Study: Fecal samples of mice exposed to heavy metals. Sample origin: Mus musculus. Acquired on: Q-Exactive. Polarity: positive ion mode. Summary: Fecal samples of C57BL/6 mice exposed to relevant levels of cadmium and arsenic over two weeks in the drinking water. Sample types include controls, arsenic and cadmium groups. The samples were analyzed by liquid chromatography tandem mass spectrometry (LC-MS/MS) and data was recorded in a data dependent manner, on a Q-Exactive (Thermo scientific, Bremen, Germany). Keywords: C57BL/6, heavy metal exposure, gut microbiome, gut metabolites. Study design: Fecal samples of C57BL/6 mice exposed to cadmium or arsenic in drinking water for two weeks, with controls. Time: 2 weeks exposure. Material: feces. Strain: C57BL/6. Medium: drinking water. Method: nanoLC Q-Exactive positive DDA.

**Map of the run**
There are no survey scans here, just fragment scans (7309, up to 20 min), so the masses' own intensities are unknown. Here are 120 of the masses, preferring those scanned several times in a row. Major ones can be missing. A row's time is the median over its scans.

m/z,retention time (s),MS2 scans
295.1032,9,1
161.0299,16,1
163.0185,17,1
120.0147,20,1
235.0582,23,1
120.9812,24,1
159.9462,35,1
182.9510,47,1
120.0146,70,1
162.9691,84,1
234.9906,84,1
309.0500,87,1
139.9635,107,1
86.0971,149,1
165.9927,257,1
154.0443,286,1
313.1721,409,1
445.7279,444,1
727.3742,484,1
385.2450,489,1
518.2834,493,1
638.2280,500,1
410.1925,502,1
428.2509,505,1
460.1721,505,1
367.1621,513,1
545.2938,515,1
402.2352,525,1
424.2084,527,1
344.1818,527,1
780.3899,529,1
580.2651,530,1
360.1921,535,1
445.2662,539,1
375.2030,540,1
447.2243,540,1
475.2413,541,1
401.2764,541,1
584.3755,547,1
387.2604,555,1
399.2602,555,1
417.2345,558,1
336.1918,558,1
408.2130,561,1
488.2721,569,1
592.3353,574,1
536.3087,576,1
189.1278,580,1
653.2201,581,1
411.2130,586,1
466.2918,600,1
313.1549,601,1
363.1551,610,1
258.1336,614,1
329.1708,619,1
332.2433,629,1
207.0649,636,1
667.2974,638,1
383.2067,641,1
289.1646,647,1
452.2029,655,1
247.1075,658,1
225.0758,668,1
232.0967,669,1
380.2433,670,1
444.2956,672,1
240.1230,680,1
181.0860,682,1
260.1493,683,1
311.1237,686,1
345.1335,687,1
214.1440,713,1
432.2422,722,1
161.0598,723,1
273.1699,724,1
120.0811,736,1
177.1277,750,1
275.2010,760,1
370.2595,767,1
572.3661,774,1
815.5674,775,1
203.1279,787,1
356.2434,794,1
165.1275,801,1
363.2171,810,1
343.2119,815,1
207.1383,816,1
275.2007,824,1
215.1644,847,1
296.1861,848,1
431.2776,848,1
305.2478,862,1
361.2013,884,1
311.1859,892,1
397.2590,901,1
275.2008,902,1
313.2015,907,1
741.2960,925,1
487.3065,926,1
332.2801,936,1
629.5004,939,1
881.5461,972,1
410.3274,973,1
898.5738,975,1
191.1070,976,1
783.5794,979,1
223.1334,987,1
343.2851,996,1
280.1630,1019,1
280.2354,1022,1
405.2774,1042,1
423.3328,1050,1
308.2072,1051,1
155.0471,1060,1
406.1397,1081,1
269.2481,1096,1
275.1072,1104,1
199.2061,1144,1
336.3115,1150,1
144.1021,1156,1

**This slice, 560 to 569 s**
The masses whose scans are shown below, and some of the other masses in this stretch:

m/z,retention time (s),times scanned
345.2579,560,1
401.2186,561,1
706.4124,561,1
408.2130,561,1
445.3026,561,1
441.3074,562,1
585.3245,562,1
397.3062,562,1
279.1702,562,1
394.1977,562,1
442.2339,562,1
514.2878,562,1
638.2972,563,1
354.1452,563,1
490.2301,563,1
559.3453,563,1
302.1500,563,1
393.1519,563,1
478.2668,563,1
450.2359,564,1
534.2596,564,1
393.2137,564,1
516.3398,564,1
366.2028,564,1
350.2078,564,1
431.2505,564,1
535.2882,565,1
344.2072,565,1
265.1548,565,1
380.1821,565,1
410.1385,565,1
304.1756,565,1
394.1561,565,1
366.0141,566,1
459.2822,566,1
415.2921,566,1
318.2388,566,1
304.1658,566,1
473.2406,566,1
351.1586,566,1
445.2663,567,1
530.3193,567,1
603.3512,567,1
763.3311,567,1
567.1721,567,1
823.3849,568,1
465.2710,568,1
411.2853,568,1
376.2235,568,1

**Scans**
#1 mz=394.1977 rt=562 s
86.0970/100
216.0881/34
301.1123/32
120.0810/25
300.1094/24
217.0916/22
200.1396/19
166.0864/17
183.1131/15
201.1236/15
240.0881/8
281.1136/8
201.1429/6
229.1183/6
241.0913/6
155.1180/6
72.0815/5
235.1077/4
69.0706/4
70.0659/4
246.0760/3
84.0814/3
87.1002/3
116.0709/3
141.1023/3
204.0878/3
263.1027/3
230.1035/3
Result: Likely formula C19H27N3O6 ([M+H]+, ion C19H28N3O6+).
Assigned peaks: 69.0706 C5H9+; 70.0659 C4H8N+; 72.0815 C4H10N+; 86.0970 C5H12N+; 120.0810 C8H10N+; 155.1180 C8H15N2O+; 166.0864 C9H12NO2+; 183.1131 C9H15N2O2+; 200.1396 C9H18N3O2+; 201.1236 C9H17N2O3+; 216.0881 C9H14NO5+; 229.1183 C10H17N2O4+; 235.1077 C12H15N2O3+; 240.0881 C11H14NO5+; 281.1136 C13H17N2O5+

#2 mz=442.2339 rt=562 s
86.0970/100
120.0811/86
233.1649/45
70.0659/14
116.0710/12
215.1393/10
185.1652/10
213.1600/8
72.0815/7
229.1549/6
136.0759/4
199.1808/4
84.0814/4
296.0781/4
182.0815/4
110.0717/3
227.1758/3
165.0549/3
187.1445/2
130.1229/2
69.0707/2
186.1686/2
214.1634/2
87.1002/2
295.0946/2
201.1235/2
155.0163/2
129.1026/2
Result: Likely formula C24H31N3O5 ([M+H]+, ion C24H32N3O5+).
Assigned peaks: 70.0659 C4H8N+; 72.0815 C4H10N+; 86.0970 C5H12N+; 116.0710 C5H10NO2+; 120.0811 C8H10N+; 136.0759 C8H10NO+; 185.1652 C10H21N2O+; 199.1808 C11H23N2O+; 213.1600 C11H21N2O2+; 215.1393 C10H19N2O3+; 229.1549 C11H21N2O3+; 233.1649 C14H21N2O+
Candidates for C24H31N3O5 [M+H]+, with the chance of each: Ile-Phe-Tyr, CCC(C)C(N)C(=O)NC(Cc1ccccc1)C(=O)NC(Cc1ccc(O)cc1)C(=O)O: 20%; none of these: 80%

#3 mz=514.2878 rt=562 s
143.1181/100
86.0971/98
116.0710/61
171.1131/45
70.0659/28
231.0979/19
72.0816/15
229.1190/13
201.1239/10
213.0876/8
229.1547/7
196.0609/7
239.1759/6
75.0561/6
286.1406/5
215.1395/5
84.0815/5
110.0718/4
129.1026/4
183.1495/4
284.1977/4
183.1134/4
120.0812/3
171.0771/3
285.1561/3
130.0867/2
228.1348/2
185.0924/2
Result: Likely formula C23H39N5O8 ([M+H]+, ion C23H40N5O8+). This scan alone may not settle the call.
Assigned peaks: 70.0659 C4H8N+; 72.0816 C4H10N+; 75.0561 C2H7N2O+; 84.0815 C5H10N+; 86.0971 C5H12N+; 116.0710 C5H10NO2+; 143.1181 C7H15N2O+; 171.1131 C8H15N2O2+; 196.0609 C9H10NO4+; 201.1239 C9H17N2O3+; 213.0876 C9H13N2O4+; 215.1395 C10H19N2O3+; 229.1190 C10H17N2O4+; 231.0979 C9H15N2O5+; 239.1759 C13H23N2O2+; 286.1406 C12H20N3O5+

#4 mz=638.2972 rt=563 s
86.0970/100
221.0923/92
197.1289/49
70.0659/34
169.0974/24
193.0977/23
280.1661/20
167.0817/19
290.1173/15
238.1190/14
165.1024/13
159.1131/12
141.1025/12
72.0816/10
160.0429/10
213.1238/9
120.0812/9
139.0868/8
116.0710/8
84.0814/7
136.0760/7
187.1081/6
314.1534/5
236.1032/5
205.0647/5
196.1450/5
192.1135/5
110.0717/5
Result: Fragments with one fitting formula: 120.0812 C8H10N+, 116.0710 C5H10NO2+, 86.0970 C5H12N+, 84.0814 C5H10N+, 72.0816 C4H10N+, 70.0659 C4H8N+. Commonly read as 86.0970 (leucine or isoleucine immonium), 70.0659 (proline immonium), though other structures fit.

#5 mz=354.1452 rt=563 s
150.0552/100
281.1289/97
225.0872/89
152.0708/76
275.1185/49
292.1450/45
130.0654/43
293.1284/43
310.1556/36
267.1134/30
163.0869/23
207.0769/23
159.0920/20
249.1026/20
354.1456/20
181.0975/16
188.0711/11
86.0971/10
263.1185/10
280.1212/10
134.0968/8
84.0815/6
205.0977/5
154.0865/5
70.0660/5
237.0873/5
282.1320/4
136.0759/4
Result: Likely formula C19H19N3O4 ([M+H]+, ion C19H20N3O4+).
Assigned peaks: 70.0660 C4H8N+; 84.0815 C5H10N+; 86.0971 C5H12N+; 130.0654 C9H8N+; 134.0968 C9H12N+; 136.0759 C8H10NO+; 150.0552 C8H8NO2+; 152.0708 C8H10NO2+; 154.0865 C8H12NO2+; 159.0920 C10H11N2+; 163.0869 C9H11N2O+; 181.0975 C9H13N2O2+; 188.0711 C11H10NO2+; 205.0977 C11H13N2O2+; 207.0769 C10H11N2O3+; 225.0872 C10H13N2O4+; 237.0873 C11H13N2O4+; 249.1026 C16H13N2O+; 263.1185 C17H15N2O+; 267.1134 C16H15N2O2+; 275.1185 C18H15N2O+; 281.1289 C17H17N2O2+; 292.1450 C18H18N3O+; 293.1284 C18H17N2O2+; 310.1556 C18H20N3O2+; 354.1456 precursor
Candidates for C19H19N3O4 [M+H]+, with the chance of each: Cc1ncc(CO)c(C2NC(C(=O)O)Cc3c2[nH]c2ccccc32)c1O: 46%; Cc1ncc(CO)c(C=NC(Cc2c[nH]c3ccccc23)C(=O)O)c1O: 9%; O=C(O)C1=CC(=CC=NC(Cc2c[nH]c3ccccc23)C(=O)O)CCN1: 3%; none of these: 42%

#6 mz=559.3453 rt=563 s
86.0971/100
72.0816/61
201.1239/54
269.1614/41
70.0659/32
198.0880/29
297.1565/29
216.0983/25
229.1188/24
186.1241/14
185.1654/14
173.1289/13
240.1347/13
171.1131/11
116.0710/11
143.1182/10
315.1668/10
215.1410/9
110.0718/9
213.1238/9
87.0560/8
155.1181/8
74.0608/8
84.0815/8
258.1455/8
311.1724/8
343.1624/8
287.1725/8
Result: Likely formula C25H46N6O8 ([M+H]+, ion C25H47N6O8+).
Assigned peaks: 70.0659 C4H8N+; 72.0816 C4H10N+; 74.0608 C3H8NO+; 84.0815 C5H10N+; 86.0971 C5H12N+; 87.0560 C3H7N2O+; 110.0718 C5H8N3+; 116.0710 C5H10NO2+; 143.1182 C7H15N2O+; 155.1181 C8H15N2O+; 171.1131 C8H15N2O2+; 173.1289 C8H17N2O2+; 185.1654 C10H21N2O+; 186.1241 C8H16N3O2+; 198.0880 C8H12N3O3+; 201.1239 C9H17N2O3+; 213.1238 C10H17N2O3+; 215.1410 C10H19N2O3+; 216.0983 C8H14N3O4+; 229.1188 C10H17N2O4+; 240.1347 C11H18N3O3+; 258.1455 C11H20N3O4+; 287.1725 C12H23N4O4+; 315.1668 C13H23N4O5+; 343.1624 C14H23N4O6+

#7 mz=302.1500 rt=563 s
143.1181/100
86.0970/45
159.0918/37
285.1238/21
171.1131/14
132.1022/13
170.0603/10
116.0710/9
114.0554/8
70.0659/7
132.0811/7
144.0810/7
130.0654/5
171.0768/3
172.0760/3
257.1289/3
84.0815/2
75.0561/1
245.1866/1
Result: [M+H]+ of C16H19N3O3; probably trp-pro, NC(Cc1c[nH]c2ccccc12)C(=O)N1CCCC1C(=O)O or a near isomer. Likely class: Carboxylic acids and derivatives.
Assigned peaks: 70.0659 C4H8N+; 86.0970 C5H12N+; 114.0554 C5H8NO2+; 116.0710 C5H10NO2+; 130.0654 C9H8N+; 132.0811 C9H10N+; 132.1022 C6H14NO2+; 143.1181 C7H15N2O+; 144.0810 C10H10N+; 159.0918 C10H11N2+; 170.0603 C11H8NO+; 171.1131 C8H15N2O2+; 285.1238 C16H17N2O3+

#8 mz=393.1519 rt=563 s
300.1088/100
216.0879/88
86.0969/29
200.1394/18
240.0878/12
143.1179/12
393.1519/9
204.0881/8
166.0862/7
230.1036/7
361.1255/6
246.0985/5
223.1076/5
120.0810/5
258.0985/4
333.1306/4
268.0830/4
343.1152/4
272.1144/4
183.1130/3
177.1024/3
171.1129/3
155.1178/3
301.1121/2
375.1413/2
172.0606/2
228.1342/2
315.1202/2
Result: Tentatively COC(=O)NC(C(=O)OC)C(O)Cc1c(C)nc2n(C)c3nc[nH]c3c(=O)n12 (C16H20N6O6, [M+H]+).
Assigned peaks: 86.0969 C5H12N+; 120.0810 C8H10N+; 143.1179 C7H15N2O+; 166.0862 C9H12NO2+; 240.0878 C11H14NO5+; 300.1088 C11H16N4O6+•; 361.1255 C15H17N6O5+; 393.1519 precursor
Candidates for C16H20N6O6 [M+H]+, with the chance of each: COC(=O)NC(C(=O)OC)C(O)Cc1c(C)nc2n(C)c3nc[nH]c3c(=O)n12: 51%; none of these: 49%

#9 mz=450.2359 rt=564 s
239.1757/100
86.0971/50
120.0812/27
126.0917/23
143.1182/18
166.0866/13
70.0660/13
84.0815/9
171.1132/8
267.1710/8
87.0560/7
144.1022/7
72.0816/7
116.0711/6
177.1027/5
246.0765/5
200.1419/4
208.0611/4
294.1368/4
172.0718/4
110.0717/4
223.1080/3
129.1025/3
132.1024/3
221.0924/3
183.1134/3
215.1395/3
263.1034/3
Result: Likely formula C21H31N5O6 ([M+H]+, ion C21H32N5O6+). Likely class: Polypeptides.
Assigned peaks: 70.0660 C4H8N+; 72.0816 C4H10N+; 84.0815 C5H10N+; 86.0971 C5H12N+; 87.0560 C3H7N2O+; 116.0711 C5H10NO2+; 120.0812 C8H10N+; 126.0917 C7H12NO+; 143.1182 C7H15N2O+; 144.1022 C7H14NO2+; 166.0866 C9H12NO2+; 171.1132 C8H15N2O2+; 177.1027 C10H13N2O+; 208.0611 C10H10NO4+; 239.1757 C13H23N2O2+; 246.0765 C13H12NO4+; 267.1710 C14H23N2O3+

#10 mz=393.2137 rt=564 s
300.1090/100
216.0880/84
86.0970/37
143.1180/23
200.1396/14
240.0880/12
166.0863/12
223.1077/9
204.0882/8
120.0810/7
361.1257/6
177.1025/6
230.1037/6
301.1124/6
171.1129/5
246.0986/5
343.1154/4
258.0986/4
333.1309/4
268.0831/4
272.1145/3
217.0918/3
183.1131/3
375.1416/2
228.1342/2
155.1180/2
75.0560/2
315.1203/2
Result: Ion formula C19H29N4O5+; adduct and structure open. Likely class: Polypeptides.
Assigned peaks: 86.0970 C5H12N+; 120.0810 C8H10N+; 143.1180 C7H15N2O+; 166.0863 C9H12NO2+; 171.1129 C8H15N2O2+; 177.1025 C10H13N2O+; 200.1396 C9H18N3O2+; 204.0882 C8H14NO5+; 216.0880 C9H14NO5+; 223.1077 C11H15N2O3+; 230.1037 C10H16NO5+; 240.0880 C11H14NO5+

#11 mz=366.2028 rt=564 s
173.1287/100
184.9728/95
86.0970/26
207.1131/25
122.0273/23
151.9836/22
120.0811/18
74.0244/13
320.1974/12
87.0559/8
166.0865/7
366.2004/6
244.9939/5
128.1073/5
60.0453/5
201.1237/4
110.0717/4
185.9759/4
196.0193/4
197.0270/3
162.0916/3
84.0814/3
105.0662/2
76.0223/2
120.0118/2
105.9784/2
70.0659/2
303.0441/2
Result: Tentatively Leu-Ser-Phe, CC(C)CC(N)C(=O)NC(CO)C(=O)NC(Cc1ccccc1)C(=O)O or a related isomer (C18H27N3O5, [M+H]+). Likely class: Polypeptides.
Assigned peaks: 60.0453 C2H6NO+; 74.0244 C2H4NO2+; 86.0970 C5H12N+; 87.0559 C3H7N2O+; 110.0717 C5H8N3+; 120.0811 C8H10N+; 128.1073 C7H14NO+; 166.0865 C9H12NO2+; 173.1287 C8H17N2O2+; 201.1237 C9H17N2O3+; 207.1131 C11H15N2O2+; 320.1974 C17H26N3O3+; 366.2004 precursor

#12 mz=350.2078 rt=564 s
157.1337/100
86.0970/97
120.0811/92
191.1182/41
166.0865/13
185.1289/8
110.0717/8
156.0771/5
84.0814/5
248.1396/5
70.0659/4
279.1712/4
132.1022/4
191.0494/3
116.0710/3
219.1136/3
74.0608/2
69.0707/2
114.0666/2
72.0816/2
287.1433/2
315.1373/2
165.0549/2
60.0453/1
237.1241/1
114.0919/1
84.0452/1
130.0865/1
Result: Likely formula C18H27N3O4 ([M+H]+, ion C18H28N3O4+).
Assigned peaks: 70.0659 C4H8N+; 84.0814 C5H10N+; 86.0970 C5H12N+; 110.0717 C5H8N3+; 120.0811 C8H10N+; 156.0771 C6H10N3O2+; 157.1337 C8H17N2O+; 166.0865 C9H12NO2+; 185.1289 C9H17N2O2+; 191.1182 C11H15N2O+; 248.1396 C13H18N3O2+
Candidates for C18H27N3O4 [M+H]+, with the chance of each: Ala-Phe-Leu, CC(C)CC(NC(=O)C(Cc1ccccc1)NC(=O)C(C)N)C(=O)O: 16%; Ala-Phe-Ile, CCC(C)C(NC(=O)C(Cc1ccccc1)NC(=O)C(C)N)C(=O)O: 12%; none of these: 72%

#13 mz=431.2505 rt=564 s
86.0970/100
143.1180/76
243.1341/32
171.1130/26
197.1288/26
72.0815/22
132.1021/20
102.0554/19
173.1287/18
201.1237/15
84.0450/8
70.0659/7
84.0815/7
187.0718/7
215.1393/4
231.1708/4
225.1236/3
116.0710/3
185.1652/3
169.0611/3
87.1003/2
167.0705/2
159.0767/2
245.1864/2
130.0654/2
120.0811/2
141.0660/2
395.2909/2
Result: Likely formula C19H34N4O7 ([M+H]+, ion C19H35N4O7+). Likely class: Polypeptides.
Assigned peaks: 70.0659 C4H8N+; 72.0815 C4H10N+; 84.0450 C4H6NO+; 84.0815 C5H10N+; 86.0970 C5H12N+; 102.0554 C4H8NO2+; 132.1021 C6H14NO2+; 143.1180 C7H15N2O+; 171.1130 C8H15N2O2+; 173.1287 C8H17N2O2+; 187.0718 C7H11N2O4+; 197.1288 C10H17N2O2+; 201.1237 C9H17N2O3+; 243.1341 C11H19N2O4+

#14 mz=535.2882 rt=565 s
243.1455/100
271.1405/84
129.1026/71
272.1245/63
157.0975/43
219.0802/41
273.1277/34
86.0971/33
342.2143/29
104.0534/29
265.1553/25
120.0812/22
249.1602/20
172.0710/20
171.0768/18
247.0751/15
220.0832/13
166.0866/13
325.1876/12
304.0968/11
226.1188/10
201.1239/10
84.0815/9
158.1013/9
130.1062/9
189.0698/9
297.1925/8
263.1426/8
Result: Fragments with one fitting formula: 171.0768 C7H11N2O3+, 120.0812 C8H10N+, 86.0971 C5H12N+, 84.0815 C5H10N+. Commonly read as 120.0812 (phenylalanine immonium), 86.0971 (leucine or isoleucine immonium), though other structures fit.

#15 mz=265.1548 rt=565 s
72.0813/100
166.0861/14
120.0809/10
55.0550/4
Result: [M+H]+ of C14H20N2O3; probably Valylphenylalanine, CC(C)C(N)C(=O)NC(Cc1ccccc1)C(=O)O or a near isomer. Likely class: Carboxylic acids and derivatives.
Assigned peaks: 55.0550 C4H7+; 72.0813 C4H10N+; 120.0809 C8H10N+; 166.0861 C9H12NO2+

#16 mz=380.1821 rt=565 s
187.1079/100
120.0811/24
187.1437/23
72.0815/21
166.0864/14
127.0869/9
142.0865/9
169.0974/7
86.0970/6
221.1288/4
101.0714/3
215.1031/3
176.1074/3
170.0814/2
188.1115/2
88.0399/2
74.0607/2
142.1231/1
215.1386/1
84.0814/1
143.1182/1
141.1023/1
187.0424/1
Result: [M+H]+ of C18H25N3O6; probably Asp-Val-Phe, CC(C)C(NC(=O)C(N)CC(=O)O)C(=O)NC(Cc1ccccc1)C(=O)O or a near isomer. Likely class: Polypeptides.
Assigned peaks: 72.0815 C4H10N+; 86.0970 C5H12N+; 120.0811 C8H10N+; 127.0869 C6H11N2O+; 142.0865 C7H12NO2+; 166.0864 C9H12NO2+; 169.0974 C8H13N2O2+; 187.1079 C8H15N2O3+; 221.1288 C12H17N2O2+

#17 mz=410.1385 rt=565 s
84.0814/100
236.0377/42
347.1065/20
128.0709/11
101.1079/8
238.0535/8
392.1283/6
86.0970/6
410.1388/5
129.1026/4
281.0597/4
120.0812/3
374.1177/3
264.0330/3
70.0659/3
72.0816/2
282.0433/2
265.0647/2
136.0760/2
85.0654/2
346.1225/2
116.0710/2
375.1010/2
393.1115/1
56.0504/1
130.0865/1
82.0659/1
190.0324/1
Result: Likely formula C18H23N3O6S ([M+H]+, ion C18H24N3O6S+). Likely class: Carboxylic acids and derivatives.
Assigned peaks: 84.0814 C5H10N+; 86.0970 C5H12N+; 101.1079 C5H13N2+; 128.0709 C6H10NO2+; 129.1026 C6H13N2O+; 236.0377 C11H10NO3S+; 238.0535 C11H12NO3S+; 347.1065 C17H19N2O4S+; 392.1283 C18H22N3O5S+; 410.1388 precursor

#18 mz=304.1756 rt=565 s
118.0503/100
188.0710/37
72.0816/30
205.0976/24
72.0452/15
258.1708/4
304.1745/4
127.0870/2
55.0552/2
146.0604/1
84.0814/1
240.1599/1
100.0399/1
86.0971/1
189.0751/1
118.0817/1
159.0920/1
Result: Ion formula probably C14H26NO6+.
Assigned peaks: 72.0452 C3H6NO+; 72.0816 C4H10N+; 118.0503 C4H8NO3+; 188.0710 C11H10NO2+; 258.1708 C13H24NO4+; 304.1745 precursor
Candidates for C14H25NO6 [M+H]+, with the chance of each: CC(C)(C)OC(=O)CN(CC(=O)O)CC(=O)OC(C)(C)C: 23%; none of these: 77%

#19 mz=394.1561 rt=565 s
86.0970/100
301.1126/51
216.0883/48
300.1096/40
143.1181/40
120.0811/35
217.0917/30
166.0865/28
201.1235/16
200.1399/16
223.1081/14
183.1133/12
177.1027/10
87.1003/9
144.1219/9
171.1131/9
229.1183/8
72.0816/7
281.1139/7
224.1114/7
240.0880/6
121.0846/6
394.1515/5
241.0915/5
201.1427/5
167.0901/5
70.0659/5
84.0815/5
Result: Likely formula C16H20N6O6 ([M+H]+, ion C16H21N6O6+). The selected precursor is its M+1 isotope peak.

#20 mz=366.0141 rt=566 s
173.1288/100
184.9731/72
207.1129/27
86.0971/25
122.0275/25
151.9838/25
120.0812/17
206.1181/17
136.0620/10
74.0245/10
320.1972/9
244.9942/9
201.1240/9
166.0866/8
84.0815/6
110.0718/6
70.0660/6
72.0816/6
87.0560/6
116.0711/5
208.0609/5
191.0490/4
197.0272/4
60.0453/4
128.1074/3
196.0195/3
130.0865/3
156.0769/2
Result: Fragments with one fitting formula: 120.0812 C8H10N+, 116.0711 C5H10NO2+, 110.0718 C5H8N3+, 87.0560 C3H7N2O+, 86.0971 C5H12N+, 84.0815 C5H10N+, 74.0245 C2H4NO2+, 72.0816 C4H10N+, 70.0660 C4H8N+. Commonly read as 120.0812 (phenylalanine immonium), 86.0971 (leucine or isoleucine immonium), though other structures fit.

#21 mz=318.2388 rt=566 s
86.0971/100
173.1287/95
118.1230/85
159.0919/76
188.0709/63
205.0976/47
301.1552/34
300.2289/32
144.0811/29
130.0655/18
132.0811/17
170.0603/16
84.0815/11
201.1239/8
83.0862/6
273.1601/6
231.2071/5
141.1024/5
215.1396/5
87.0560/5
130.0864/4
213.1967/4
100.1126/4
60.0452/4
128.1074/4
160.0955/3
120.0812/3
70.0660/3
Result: Likely formula C15H31N3O4 ([M+H]+, ion C15H32N3O4+).
Assigned peaks: 83.0862 C6H11+; 84.0815 C5H10N+; 86.0971 C5H12N+; 87.0560 C3H7N2O+; 100.1126 C6H14N+; 118.1230 C6H16NO+; 130.0655 C9H8N+; 130.0864 C6H12NO2+; 132.0811 C9H10N+; 141.1024 C7H13N2O+; 144.0811 C10H10N+; 159.0919 C10H11N2+; 173.1287 C8H17N2O2+; 201.1239 C9H17N2O3+; 213.1967 C12H25N2O+; 215.1396 C10H19N2O3+; 231.2071 C12H27N2O2+; 300.2289 C15H30N3O3+

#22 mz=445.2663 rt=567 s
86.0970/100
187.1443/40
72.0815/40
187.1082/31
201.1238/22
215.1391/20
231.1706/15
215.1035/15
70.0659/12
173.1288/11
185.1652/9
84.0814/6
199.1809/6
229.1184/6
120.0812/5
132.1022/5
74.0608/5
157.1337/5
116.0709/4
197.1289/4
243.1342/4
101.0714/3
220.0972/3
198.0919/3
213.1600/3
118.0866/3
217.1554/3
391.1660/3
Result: Likely formula C20H36N4O7 ([M+H]+, ion C20H37N4O7+).
Assigned peaks: 70.0659 C4H8N+; 72.0815 C4H10N+; 74.0608 C3H8NO+; 84.0814 C5H10N+; 86.0970 C5H12N+; 120.0812 C8H10N+; 132.1022 C6H14NO2+; 157.1337 C8H17N2O+; 173.1288 C8H17N2O2+; 185.1652 C10H21N2O+; 187.1082 C8H15N2O3+; 187.1443 C9H19N2O2+; 199.1809 C11H23N2O+; 201.1238 C9H17N2O3+; 215.1035 C9H15N2O4+; 215.1391 C10H19N2O3+; 229.1184 C10H17N2O4+; 231.1706 C11H23N2O3+

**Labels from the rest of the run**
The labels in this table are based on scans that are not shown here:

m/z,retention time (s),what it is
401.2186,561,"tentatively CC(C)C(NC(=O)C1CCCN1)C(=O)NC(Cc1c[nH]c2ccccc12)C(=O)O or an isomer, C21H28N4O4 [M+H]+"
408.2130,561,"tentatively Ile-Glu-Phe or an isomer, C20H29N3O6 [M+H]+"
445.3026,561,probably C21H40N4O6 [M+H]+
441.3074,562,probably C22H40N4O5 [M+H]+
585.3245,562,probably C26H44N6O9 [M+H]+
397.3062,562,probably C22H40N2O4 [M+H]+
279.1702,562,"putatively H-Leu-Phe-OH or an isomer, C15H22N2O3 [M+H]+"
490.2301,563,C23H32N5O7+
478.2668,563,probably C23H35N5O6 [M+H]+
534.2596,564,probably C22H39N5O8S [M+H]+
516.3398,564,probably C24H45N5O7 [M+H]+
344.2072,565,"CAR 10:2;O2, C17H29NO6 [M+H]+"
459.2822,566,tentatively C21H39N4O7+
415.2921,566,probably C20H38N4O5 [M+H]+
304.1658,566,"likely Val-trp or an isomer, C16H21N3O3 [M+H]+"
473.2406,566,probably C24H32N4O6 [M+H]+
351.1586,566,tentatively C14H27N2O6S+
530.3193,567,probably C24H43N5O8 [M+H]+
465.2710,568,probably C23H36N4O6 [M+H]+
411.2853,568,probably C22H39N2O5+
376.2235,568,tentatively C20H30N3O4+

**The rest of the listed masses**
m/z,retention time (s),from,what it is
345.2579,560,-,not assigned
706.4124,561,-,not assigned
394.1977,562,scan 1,probably C19H27N3O6 [M+H]+
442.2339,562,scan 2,probably C24H31N3O5 [M+H]+
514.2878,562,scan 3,probably C23H39N5O8 [M+H]+
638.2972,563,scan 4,not assigned
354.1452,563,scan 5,probably C19H19N3O4 [M+H]+
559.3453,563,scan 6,probably C25H46N6O8 [M+H]+
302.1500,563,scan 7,"likely trp-pro or an isomer, C16H19N3O3 [M+H]+"
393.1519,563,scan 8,"tentatively COC(=O)NC(C(=O)OC)C(O)Cc1c(C)nc2n(C)c3nc[nH]c3c(=O)n12, C16H20N6O6 [M+H]+"
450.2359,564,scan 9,probably C21H31N5O6 [M+H]+
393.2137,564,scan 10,C19H29N4O5+
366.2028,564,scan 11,"tentatively Leu-Ser-Phe or an isomer, C18H27N3O5 [M+H]+"
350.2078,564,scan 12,probably C18H27N3O4 [M+H]+
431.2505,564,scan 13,probably C19H34N4O7 [M+H]+
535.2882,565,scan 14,not assigned
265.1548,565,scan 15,"likely Valylphenylalanine or an isomer, C14H20N2O3 [M+H]+"
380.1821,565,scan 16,"likely Asp-Val-Phe or an isomer, C18H25N3O6 [M+H]+"
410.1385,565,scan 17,probably C18H23N3O6S [M+H]+
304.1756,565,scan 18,tentatively C14H26NO6+
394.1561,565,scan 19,perhaps an isotope peak of C16H21N6O6+
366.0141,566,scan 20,not assigned
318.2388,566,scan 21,probably C15H31N3O4 [M+H]+
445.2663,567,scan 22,probably C20H36N4O7 [M+H]+
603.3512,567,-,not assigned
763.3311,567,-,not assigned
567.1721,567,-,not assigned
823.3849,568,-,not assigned